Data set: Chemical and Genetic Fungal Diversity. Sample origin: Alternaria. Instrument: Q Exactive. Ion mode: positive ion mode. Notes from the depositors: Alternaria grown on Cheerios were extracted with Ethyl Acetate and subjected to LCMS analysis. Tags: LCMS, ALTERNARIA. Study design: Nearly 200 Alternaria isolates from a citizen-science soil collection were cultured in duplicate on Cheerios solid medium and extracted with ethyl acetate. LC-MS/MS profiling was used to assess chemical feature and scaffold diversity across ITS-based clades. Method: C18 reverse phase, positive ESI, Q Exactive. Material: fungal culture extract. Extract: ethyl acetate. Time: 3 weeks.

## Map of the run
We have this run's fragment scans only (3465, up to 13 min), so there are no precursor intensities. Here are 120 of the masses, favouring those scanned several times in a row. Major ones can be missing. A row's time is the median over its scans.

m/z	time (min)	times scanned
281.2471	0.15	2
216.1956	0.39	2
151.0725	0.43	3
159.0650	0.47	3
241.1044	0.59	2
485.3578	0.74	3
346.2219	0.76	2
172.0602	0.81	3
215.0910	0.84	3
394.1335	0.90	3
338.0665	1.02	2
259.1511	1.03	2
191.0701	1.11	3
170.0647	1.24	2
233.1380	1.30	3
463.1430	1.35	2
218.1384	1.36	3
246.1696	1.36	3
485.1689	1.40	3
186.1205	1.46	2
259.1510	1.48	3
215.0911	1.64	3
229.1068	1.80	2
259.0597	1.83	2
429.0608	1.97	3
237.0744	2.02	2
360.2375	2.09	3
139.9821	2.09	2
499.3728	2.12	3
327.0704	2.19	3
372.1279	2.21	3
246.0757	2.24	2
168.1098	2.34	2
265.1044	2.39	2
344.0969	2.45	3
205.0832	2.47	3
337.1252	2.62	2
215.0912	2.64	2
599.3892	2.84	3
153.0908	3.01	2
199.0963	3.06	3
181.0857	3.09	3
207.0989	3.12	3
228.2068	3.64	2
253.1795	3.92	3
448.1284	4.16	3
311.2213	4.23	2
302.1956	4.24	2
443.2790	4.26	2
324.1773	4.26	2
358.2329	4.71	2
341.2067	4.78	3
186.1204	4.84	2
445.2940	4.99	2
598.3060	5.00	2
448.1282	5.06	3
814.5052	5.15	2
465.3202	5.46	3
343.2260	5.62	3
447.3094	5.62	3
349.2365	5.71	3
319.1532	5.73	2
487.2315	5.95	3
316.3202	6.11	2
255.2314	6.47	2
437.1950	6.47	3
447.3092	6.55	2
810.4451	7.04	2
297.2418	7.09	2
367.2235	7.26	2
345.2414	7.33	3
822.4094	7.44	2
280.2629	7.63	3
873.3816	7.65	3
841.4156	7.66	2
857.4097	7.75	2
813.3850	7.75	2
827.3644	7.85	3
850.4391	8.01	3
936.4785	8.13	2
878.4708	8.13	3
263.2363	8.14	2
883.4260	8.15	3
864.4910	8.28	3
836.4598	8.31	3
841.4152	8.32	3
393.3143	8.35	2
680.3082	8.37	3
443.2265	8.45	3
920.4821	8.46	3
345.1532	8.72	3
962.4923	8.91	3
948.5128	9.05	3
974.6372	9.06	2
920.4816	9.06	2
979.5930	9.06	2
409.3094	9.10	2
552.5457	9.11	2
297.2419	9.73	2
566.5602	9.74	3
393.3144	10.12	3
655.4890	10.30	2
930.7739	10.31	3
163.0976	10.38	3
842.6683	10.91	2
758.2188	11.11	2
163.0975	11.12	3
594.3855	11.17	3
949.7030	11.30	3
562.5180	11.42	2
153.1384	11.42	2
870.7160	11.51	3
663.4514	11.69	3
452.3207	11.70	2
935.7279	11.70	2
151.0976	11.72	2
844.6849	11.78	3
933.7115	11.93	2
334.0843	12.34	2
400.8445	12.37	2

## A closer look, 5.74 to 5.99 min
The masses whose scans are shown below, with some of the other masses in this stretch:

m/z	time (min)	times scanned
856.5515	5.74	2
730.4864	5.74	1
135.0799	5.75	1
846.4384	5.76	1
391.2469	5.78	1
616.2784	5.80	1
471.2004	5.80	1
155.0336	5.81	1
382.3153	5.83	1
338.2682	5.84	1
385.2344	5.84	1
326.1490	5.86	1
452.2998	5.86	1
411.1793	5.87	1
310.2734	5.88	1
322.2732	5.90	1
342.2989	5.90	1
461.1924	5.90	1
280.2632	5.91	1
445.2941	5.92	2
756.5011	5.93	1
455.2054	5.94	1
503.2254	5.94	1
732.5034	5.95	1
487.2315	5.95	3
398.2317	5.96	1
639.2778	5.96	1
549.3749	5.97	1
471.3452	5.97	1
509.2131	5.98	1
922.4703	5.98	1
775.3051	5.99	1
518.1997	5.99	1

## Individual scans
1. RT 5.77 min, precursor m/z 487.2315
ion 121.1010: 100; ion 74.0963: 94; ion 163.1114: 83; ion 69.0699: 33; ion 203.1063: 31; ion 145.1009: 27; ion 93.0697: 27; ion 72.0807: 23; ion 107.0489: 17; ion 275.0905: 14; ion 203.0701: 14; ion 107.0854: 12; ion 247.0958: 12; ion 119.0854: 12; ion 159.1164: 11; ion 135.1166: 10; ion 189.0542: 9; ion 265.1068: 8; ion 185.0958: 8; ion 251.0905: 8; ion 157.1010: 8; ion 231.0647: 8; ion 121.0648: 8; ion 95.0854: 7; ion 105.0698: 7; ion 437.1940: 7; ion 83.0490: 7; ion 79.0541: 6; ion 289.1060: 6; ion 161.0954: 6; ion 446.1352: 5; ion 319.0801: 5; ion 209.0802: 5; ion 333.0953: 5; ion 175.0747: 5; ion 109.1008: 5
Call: Composition C27H35O8+; not identified further. (p = 0.99).
Peak assignments: 69.0699 C5H9+ | 79.0541 C6H7+ | 83.0490 C5H7O+ | 93.0697 C7H9+ | 95.0854 C7H11+ | 105.0698 C8H9+ | 107.0489 C7H7O+ | 107.0854 C8H11+ | 109.1008 C8H13+ | 119.0854 C9H11+ | 121.0648 C8H9O+ | 135.1166 C10H15+ | 145.1009 C11H13+ | 157.1010 C12H13+ | 159.1164 C12H15+ | 161.0954 C11H13O+ | 163.1114 C11H15O+ | 175.0747 C11H11O2+ | 185.0958 C13H13O+ | 189.0542 C11H9O3+ | 203.0701 C12H11O3+ | 203.1063 C13H15O2+ | 209.0802 C11H13O4+ | 231.0647 C13H11O4+ | 247.0958 C14H15O4+ | 251.0905 C13H15O5+ | 265.1068 C14H17O5+ | 275.0905 C15H15O5+ | 289.1060 C16H17O5+ (C11H18O3 lost) | 319.0801 C16H15O7+ (C11H20O lost) | 333.0953 C17H17O7+ (C10H18O lost) | 437.1940 C26H29O6+

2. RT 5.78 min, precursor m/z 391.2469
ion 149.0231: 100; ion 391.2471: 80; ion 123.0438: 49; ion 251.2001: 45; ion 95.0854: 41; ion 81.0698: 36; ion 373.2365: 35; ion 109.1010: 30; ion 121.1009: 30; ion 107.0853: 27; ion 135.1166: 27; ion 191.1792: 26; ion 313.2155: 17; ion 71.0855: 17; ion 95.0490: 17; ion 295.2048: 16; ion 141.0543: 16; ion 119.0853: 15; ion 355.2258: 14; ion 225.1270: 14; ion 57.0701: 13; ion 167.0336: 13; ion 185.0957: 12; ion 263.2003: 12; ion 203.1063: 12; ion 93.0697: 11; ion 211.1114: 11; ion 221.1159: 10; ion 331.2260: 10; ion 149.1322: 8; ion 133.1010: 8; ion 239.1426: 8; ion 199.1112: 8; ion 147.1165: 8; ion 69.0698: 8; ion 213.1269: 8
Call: Composition C23H35O5+; not identified further. (p = 1.00).
Peak assignments: 57.0701 C4H9+ | 69.0698 C5H9+ | 71.0855 C5H11+ | 81.0698 C6H9+ | 93.0697 C7H9+ | 95.0490 C6H7O+ | 95.0854 C7H11+ | 107.0853 C8H11+ | 109.1010 C8H13+ | 119.0853 C9H11+ | 123.0438 C7H7O2+ | 133.1010 C10H13+ | 135.1166 C10H15+ | 141.0543 C7H9O3+ | 147.1165 C11H15+ | 149.0231 C8H5O3+ | 149.1322 C11H17+ | 167.0336 C8H7O4+ | 185.0957 C13H13O+ | 191.1792 C14H23+ | 199.1112 C14H15O+ (C9H20O4 lost) | 203.1063 C13H15O2+ (C10H20O3 lost) | 211.1114 C15H15O+ | 213.1269 C15H17O+ (C8H18O4 lost) | 251.2001 C16H27O2+ (C7H8O3 lost) | 263.2003 C17H27O2+ (C6H8O3 lost) | 295.2048 C21H27O+ | 313.2155 C21H29O2+ (C2H6O3 lost) | 331.2260 C21H31O3+ (C2H4O2 lost) | 355.2258 C23H31O3+ (2 H2O lost) | 373.2365 C23H33O4+ (H2O lost) | 391.2471 precursor

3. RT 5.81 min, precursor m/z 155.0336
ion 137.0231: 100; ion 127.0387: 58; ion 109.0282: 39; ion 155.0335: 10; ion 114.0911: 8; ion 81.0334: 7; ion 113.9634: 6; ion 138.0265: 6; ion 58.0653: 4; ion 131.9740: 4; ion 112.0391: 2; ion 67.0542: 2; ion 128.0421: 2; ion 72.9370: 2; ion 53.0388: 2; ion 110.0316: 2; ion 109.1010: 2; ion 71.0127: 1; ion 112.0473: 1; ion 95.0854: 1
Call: Ion C7H7O4+, likely [M+H]+ of C7H6O4; structure open. (p = 0.89).
Peak assignments: 81.0334 C5H5O+ (C2H2O3 lost) | 109.0282 C6H5O2+ (CH2O2 lost) | 127.0387 C6H7O3+ (CO lost) | 137.0231 C7H5O3+ (H2O lost) | 155.0335 precursor

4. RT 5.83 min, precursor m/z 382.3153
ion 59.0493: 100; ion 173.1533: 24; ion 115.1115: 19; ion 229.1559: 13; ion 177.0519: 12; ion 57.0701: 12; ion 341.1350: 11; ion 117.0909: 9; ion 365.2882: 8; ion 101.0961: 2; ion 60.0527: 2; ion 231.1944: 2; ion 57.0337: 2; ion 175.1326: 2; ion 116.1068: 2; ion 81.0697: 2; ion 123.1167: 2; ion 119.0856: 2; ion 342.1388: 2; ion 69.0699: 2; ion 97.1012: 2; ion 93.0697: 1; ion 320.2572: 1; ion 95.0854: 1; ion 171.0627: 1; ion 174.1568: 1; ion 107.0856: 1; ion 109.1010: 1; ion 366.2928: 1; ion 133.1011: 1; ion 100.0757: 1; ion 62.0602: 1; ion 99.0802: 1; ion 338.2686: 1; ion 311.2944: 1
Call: Ion C19H44NO6+, likely [M+NH4]+ of C19H40O6; structure open. (p = 0.96).
Structure candidates for C19H40O6 [M+NH4]+, most likely first: 5,8,11,14-tetramethyl-4,7,10,13,16-pentaoxaicosan-2-ol, CCCCOCC(C)OCC(C)OCC(C)OCC(C)OCC(C)O, p=21% | CCCCOC(C)COC(C)COC(C)COC(C)COC(C)CO, p=10% | CC(C)COC(C)COC(C)COC(C)COC(C)COC(C)CO, p=6% | not listed, p=63%
Peak assignments: 57.0701 C4H9+ | 59.0493 C3H7O+ | 115.1115 C7H15O+ | 117.0909 C6H13O2+ | 173.1533 C10H21O2+ | 365.2882 C19H41O6+ (NH3 lost)

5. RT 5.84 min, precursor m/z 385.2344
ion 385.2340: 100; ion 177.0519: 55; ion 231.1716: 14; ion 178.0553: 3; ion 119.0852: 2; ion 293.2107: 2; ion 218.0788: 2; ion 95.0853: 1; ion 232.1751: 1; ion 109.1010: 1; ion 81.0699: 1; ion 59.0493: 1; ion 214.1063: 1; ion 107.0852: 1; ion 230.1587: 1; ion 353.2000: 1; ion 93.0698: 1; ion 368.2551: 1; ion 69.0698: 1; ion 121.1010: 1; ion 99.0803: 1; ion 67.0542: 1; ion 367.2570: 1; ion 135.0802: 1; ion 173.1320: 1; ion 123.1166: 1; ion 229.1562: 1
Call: Ion C22H34NaO4+, likely [M+Na]+ of C22H34O4; structure open. (p = 0.95). Likely class: Prenol lipids.
Structure candidates for C22H34O4 [M+Na]+, most likely first: Bicycloalternarene 5, COC1CCC(=O)C(CC2C(C(C)=CCC=C(C)C)CCC2(C)O)=C1O, p=7% | Tricycloalternarene 11b, COC1CCC2=C(CC3C(C(C)CCCC(C)CO)=CCC3(C)O2)C1=O, p=5% | Tricycloalternarene 11a, COC1CCC(=O)C2=C1OC1(C)CC=C(C(C)CCCC(C)CO)C1C2, p=3% | not listed, p=85%
Peak assignments: 119.0852 C9H11+ | 177.0519 C8H10NaO3+ | 231.1716 C14H24NaO+ (C8H10O3 lost) | 293.2107 C18H29O3+ (C4H5NaO lost) | 385.2340 precursor

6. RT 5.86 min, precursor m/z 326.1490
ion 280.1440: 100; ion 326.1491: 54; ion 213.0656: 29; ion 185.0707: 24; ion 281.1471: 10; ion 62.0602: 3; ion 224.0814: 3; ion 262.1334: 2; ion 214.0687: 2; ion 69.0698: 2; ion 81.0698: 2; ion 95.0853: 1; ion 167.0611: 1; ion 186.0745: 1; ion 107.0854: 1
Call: Ion C18H20N3O3+, likely [M+H]+ of C18H19N3O3; structure open. (p = 0.99).
Structure candidates for C18H19N3O3 [M+H]+, most likely first: CCC(C)C(NC(=O)c1cc2c(cn1)[nH]c1ccccc12)C(=O)O, p=5% | CC(C)CC(NC(=O)c1nccc2c1[nH]c1ccccc12)C(=O)O (in silico), p=4% | CC(C)CC(NC(=O)c1cc2c(cn1)[nH]c1ccccc12)C(=O)O, p=3% | not listed, p=88%
Peak assignments: 185.0707 C11H9N2O+ (C7H11NO2 lost) | 213.0656 C12H9N2O2+ (C6H11NO lost) | 280.1440 C17H18N3O+ (CH2O2 lost) | 326.1491 precursor

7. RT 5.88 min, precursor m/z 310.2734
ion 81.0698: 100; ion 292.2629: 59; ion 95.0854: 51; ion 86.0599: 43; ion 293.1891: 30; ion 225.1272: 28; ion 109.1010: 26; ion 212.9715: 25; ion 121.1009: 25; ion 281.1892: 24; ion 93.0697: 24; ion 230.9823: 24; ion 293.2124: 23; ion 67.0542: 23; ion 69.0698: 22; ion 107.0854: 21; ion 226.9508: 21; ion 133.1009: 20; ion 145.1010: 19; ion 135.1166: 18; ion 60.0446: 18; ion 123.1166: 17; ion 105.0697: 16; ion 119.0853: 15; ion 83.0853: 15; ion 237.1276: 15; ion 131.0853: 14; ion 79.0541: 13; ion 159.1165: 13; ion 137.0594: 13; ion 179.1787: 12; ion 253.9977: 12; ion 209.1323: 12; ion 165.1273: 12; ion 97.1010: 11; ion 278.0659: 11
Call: Composition C19H36NO2+; not identified further. (p = 1.00).
Peak assignments: 60.0446 C2H6NO+ | 67.0542 C5H7+ | 69.0698 C5H9+ | 79.0541 C6H7+ | 81.0698 C6H9+ | 83.0853 C6H11+ | 86.0599 C4H8NO+ | 93.0697 C7H9+ | 95.0854 C7H11+ | 97.1010 C7H13+ | 105.0697 C8H9+ | 107.0854 C8H11+ | 109.1010 C8H13+ | 119.0853 C9H11+ | 123.1166 C9H15+ (C10H21NO2 lost) | 131.0853 C10H11+ | 133.1009 C10H13+ | 135.1166 C10H15+ (C9H21NO2 lost) | 137.0594 C8H9O2+ | 145.1010 C11H13+ | 159.1165 C12H15+ | 165.1273 C11H17O+ (C8H19NO lost) | 179.1787 C13H23+ (C6H13NO2 lost) | 292.2629 C19H34NO+ (H2O lost)

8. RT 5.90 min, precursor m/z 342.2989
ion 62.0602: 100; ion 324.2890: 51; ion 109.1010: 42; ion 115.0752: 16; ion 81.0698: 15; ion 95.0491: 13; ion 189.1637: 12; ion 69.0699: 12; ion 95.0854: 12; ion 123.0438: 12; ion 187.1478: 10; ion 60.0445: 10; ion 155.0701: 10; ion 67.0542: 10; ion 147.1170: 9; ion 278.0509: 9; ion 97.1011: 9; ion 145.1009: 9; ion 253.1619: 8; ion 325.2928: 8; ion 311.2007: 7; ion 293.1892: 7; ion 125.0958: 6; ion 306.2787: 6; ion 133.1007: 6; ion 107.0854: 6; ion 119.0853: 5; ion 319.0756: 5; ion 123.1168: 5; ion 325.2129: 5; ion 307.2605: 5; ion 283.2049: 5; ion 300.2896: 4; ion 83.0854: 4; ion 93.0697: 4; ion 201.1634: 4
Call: Composition C20H40NO3+; not identified further. (p = 0.99).
Peak assignments: 60.0445 C2H6NO+ | 62.0602 C2H8NO+ | 67.0542 C5H7+ | 69.0699 C5H9+ | 81.0698 C6H9+ | 83.0854 C6H11+ | 93.0697 C7H9+ | 95.0491 C6H7O+ | 95.0854 C7H11+ | 97.1011 C7H13+ | 107.0854 C8H11+ | 109.1010 C8H13+ | 115.0752 C6H11O2+ | 119.0853 C9H11+ | 123.0438 C7H7O2+ | 123.1168 C9H15+ | 125.0958 C8H13O+ | 133.1007 C10H13+ | 145.1009 C11H13+ | 147.1170 C11H15+ | 155.0701 C8H11O3+ | 187.1478 C14H19+ | 300.2896 C18H38NO2+ (C2H2O lost) | 306.2787 C20H36NO+ (2 H2O lost) | 324.2890 C20H38NO2+ (H2O lost)

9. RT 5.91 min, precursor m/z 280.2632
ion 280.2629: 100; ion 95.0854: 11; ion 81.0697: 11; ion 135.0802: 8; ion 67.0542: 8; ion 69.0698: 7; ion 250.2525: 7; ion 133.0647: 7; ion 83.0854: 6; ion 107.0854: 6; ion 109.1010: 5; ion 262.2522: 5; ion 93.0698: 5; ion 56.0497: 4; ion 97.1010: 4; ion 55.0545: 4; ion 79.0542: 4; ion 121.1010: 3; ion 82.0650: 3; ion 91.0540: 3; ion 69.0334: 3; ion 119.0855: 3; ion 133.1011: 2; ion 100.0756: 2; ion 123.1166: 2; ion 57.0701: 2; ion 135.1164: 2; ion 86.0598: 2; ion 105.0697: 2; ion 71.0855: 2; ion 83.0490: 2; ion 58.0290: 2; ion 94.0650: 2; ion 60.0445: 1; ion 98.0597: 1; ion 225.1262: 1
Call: A weak lead: SPB 18:2;O2, C18H35NO2, [M+H-H2O]+. (p = 0.66).
Peak assignments: 55.0545 C4H7+ | 56.0497 C3H6N+ | 57.0701 C4H9+ | 58.0290 C2H4NO+ | 60.0445 C2H6NO+ | 67.0542 C5H7+ | 69.0334 C4H5O+ | 69.0698 C5H9+ | 71.0855 C5H11+ | 79.0542 C6H7+ | 81.0697 C6H9+ (C12H25NO lost) | 82.0650 C5H8N+ (C13H26O lost) | 83.0490 C5H7O+ (C13H27N lost) | 83.0854 C6H11+ (C12H23NO lost) | 86.0598 C4H8NO+ (C14H26 lost) | 91.0540 C7H7+ | 93.0698 C7H9+ (C11H25NO lost) | 94.0650 C6H8N+ (C12H26O lost) | 95.0854 C7H11+ (C11H23NO lost) | 97.1010 C7H13+ (C11H21NO lost) | 98.0597 C5H8NO+ (C13H26 lost) | 100.0756 C5H10NO+ (C13H24 lost) | 105.0697 C8H9+ | 107.0854 C8H11+ (C10H23NO lost) | 109.1010 C8H13+ (C10H21NO lost) | 119.0855 C9H11+ | 123.1166 C9H15+ (C9H19NO lost) | 133.1011 C10H13+ | 135.0802 C9H11O+ | 135.1164 C10H15+ (C8H19NO lost) | 250.2525 C17H32N+ (CH2O lost) | 262.2522 C18H32N+ (H2O lost) | 280.2629 precursor

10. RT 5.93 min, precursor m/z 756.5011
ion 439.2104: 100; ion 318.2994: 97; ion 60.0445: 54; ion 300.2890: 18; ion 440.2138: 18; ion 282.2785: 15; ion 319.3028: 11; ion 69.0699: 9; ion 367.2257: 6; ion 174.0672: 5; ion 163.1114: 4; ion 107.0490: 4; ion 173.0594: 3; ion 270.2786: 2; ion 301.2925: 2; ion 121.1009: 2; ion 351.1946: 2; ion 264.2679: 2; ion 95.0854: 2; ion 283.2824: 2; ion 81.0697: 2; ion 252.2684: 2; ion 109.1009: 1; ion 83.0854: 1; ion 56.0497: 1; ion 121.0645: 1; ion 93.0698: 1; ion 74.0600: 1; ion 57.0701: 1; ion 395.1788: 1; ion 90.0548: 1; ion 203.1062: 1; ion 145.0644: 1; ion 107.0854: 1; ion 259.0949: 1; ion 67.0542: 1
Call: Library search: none. Formula: undetermined. By mass alone: 69.0699 C5H9+, 60.0445 C2H6NO+.

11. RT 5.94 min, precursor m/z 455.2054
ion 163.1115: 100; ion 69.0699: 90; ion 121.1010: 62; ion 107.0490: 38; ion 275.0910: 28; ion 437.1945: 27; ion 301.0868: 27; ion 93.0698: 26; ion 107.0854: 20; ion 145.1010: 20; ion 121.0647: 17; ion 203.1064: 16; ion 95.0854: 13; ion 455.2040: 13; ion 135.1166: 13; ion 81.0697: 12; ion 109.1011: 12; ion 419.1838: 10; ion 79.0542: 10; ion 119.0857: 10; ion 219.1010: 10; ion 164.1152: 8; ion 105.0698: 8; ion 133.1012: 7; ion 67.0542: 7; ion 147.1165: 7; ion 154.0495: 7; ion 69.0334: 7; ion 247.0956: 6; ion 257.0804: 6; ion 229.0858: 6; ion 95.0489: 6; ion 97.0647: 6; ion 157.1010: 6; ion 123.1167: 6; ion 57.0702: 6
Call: Composition C26H31O7+; not identified further. (p = 0.98).
Peak assignments: 57.0702 C4H9+ | 67.0542 C5H7+ | 69.0334 C4H5O+ | 69.0699 C5H9+ | 79.0542 C6H7+ | 81.0697 C6H9+ | 93.0698 C7H9+ | 95.0489 C6H7O+ | 95.0854 C7H11+ | 97.0647 C6H9O+ | 105.0698 C8H9+ | 107.0490 C7H7O+ | 107.0854 C8H11+ | 109.1011 C8H13+ | 119.0857 C9H11+ | 121.0647 C8H9O+ | 123.1167 C9H15+ | 133.1012 C10H13+ | 135.1166 C10H15+ | 145.1010 C11H13+ | 147.1165 C11H15+ | 157.1010 C12H13+ | 163.1115 C11H15O+ | 203.1064 C13H15O2+ | 219.1010 C13H15O3+ | 229.0858 C14H13O3+ | 247.0956 C14H15O4+ | 257.0804 C15H13O4+ (C11H18O3 lost) | 275.0910 C15H15O5+ (C11H16O2 lost) | 419.1838 C26H27O5+ (2 H2O lost) | 437.1945 C26H29O6+ (H2O lost) | 455.2040 precursor

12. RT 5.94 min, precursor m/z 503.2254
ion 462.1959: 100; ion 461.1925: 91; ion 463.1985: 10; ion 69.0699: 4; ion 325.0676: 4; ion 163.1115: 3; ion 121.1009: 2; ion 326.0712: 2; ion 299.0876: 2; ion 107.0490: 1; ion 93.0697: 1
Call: Tentative composition C27H35O9+. Another ion of the same compound would help confirm this. Much of the strong signal is not assigned to this ion.

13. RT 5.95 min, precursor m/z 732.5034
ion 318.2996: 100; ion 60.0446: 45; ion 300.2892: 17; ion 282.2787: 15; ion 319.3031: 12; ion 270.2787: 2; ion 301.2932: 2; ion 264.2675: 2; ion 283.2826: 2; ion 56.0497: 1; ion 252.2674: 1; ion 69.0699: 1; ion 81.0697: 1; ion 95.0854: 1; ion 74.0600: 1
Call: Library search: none. Candidate ion formulas, none certain: C42H70NO9+ 0.87. If right, neutral C42H69NO9, [M+H]+. Under C42H70NO9+: fragments: 318.2996 C18H40NO3+, 300.2892 C18H38NO2+, 282.2787 C18H36NO+, 60.0446 C2H6NO+.

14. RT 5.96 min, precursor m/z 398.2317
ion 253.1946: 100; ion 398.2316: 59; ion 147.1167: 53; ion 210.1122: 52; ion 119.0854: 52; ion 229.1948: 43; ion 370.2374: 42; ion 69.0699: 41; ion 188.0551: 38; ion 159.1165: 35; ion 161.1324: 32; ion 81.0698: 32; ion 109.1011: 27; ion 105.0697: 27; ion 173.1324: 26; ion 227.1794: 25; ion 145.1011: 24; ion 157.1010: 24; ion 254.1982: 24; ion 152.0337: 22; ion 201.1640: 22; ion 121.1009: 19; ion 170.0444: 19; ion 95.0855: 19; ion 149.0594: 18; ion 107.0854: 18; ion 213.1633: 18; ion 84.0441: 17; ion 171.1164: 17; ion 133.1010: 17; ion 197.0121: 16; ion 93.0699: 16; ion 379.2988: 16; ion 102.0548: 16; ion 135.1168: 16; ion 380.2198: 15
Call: Ion C24H32NO4+, likely [M+H]+ of C24H31NO4; structure open. (p = 0.80).
Structure candidates for C24H31NO4 [M+H]+, most likely first: CC=CC=CC1C=CC2CC(C)C=CC2C1(C)C(O)=C1C(=O)NC(C(C)O)C1=O (in silico), p=6% | Altercrasin E, CC=CC1C=C2C=CC3CC(C)CCC3C2(C)C(=O)C12C(=O)NC(C(C)O)C2=O, p=6% | not listed, p=88%
Peak assignments: 69.0699 C5H9+ | 81.0698 C6H9+ | 84.0441 C4H6NO+ | 93.0699 C7H9+ | 95.0855 C7H11+ | 102.0548 C4H8NO2+ | 105.0697 C8H9+ | 107.0854 C8H11+ | 109.1011 C8H13+ | 119.0854 C9H11+ | 133.1010 C10H13+ | 135.1168 C10H15+ | 145.1011 C11H13+ | 147.1167 C11H15+ | 149.0594 C9H9O2+ | 152.0337 C7H6NO3+ | 157.1010 C12H13+ | 159.1165 C12H15+ | 161.1324 C12H17+ | 170.0444 C7H8NO4+ | 171.1164 C13H15+ | 173.1324 C13H17+ | 201.1640 C15H21+ (C9H11NO4 lost) | 210.1122 C11H16NO3+ (C13H16O lost) | 213.1633 C16H21+ (C8H11NO4 lost) | 227.1794 C17H23+ (C7H9NO4 lost) | 229.1948 C17H25+ (C7H7NO4 lost) | 253.1946 C19H25+ (C5H7NO4 lost) | 370.2374 C23H32NO3+ (CO lost) | 398.2316 precursor

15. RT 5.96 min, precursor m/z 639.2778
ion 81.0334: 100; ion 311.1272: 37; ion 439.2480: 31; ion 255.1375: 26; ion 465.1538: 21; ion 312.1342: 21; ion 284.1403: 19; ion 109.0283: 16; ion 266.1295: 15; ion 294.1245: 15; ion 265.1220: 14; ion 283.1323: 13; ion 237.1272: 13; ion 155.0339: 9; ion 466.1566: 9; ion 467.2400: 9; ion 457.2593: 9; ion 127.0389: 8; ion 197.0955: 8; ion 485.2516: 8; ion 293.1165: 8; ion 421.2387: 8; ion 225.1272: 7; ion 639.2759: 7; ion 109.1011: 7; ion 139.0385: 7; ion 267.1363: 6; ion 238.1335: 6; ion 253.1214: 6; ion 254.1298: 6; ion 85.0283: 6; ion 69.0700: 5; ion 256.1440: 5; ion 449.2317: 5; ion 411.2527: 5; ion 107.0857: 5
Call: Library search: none. Candidate ion formulas, none certain: C35H43O11+ 0.71. If right, neutral C35H42O11, [M+H]+. Under C35H43O11+: fragment formulas: 485.2516 C28H37O7+, 465.1538 C26H25O8+, 457.2593 C27H37O6+, 449.2317 C28H33O5+, 439.2480 C27H35O5+, 411.2527 C26H35O4+, 311.1272 C19H19O4+, 293.1165 C19H17O3+, 283.1323 C18H19O3+, 265.1220 C18H17O2+, 255.1375 C17H19O2+, 253.1214 C17H17O2+, 237.1272 C17H17O+, 225.1272 C16H17O+, 197.0955 C14H13O+, 155.0339 C7H7O4+, 139.0385 C7H7O3+, 127.0389 C6H7O3+, 109.1011 C8H13+, 109.0283 C6H5O2+, 107.0857 C8H11+, 85.0283 C4H5O2+, 81.0334 C5H5O+, 69.0700 C5H9+.

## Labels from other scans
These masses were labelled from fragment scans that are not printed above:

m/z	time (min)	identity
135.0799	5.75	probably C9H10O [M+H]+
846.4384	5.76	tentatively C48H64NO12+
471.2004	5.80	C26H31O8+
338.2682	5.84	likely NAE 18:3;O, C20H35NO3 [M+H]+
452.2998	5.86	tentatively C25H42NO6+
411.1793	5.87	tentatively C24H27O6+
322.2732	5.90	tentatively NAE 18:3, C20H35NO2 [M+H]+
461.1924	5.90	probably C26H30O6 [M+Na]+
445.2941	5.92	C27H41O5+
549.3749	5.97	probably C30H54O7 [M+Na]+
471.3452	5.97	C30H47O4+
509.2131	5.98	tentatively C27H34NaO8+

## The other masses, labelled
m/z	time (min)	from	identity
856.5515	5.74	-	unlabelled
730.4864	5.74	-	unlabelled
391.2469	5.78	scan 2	C23H35O5+
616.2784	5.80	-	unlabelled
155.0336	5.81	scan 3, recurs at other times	probably C7H6O4 [M+H]+ (perhaps background, or a peak's tail)
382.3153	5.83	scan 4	probably C19H40O6 [M+NH4]+
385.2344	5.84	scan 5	probably C22H34O4 [M+Na]+
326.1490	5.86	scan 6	probably C18H19N3O3 [M+H]+
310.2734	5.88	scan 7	C19H36NO2+
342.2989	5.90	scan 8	C20H40NO3+
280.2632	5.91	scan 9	tentatively SPB 18:2;O2, C18H35NO2 [M+H-H2O]+
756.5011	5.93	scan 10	unlabelled
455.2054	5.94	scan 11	C26H31O7+
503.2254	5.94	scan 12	tentatively C27H35O9+ (the spectrum may be mixed)
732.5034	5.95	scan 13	unlabelled
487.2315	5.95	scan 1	C27H35O8+
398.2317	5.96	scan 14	probably C24H31NO4 [M+H]+
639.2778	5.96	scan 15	unlabelled
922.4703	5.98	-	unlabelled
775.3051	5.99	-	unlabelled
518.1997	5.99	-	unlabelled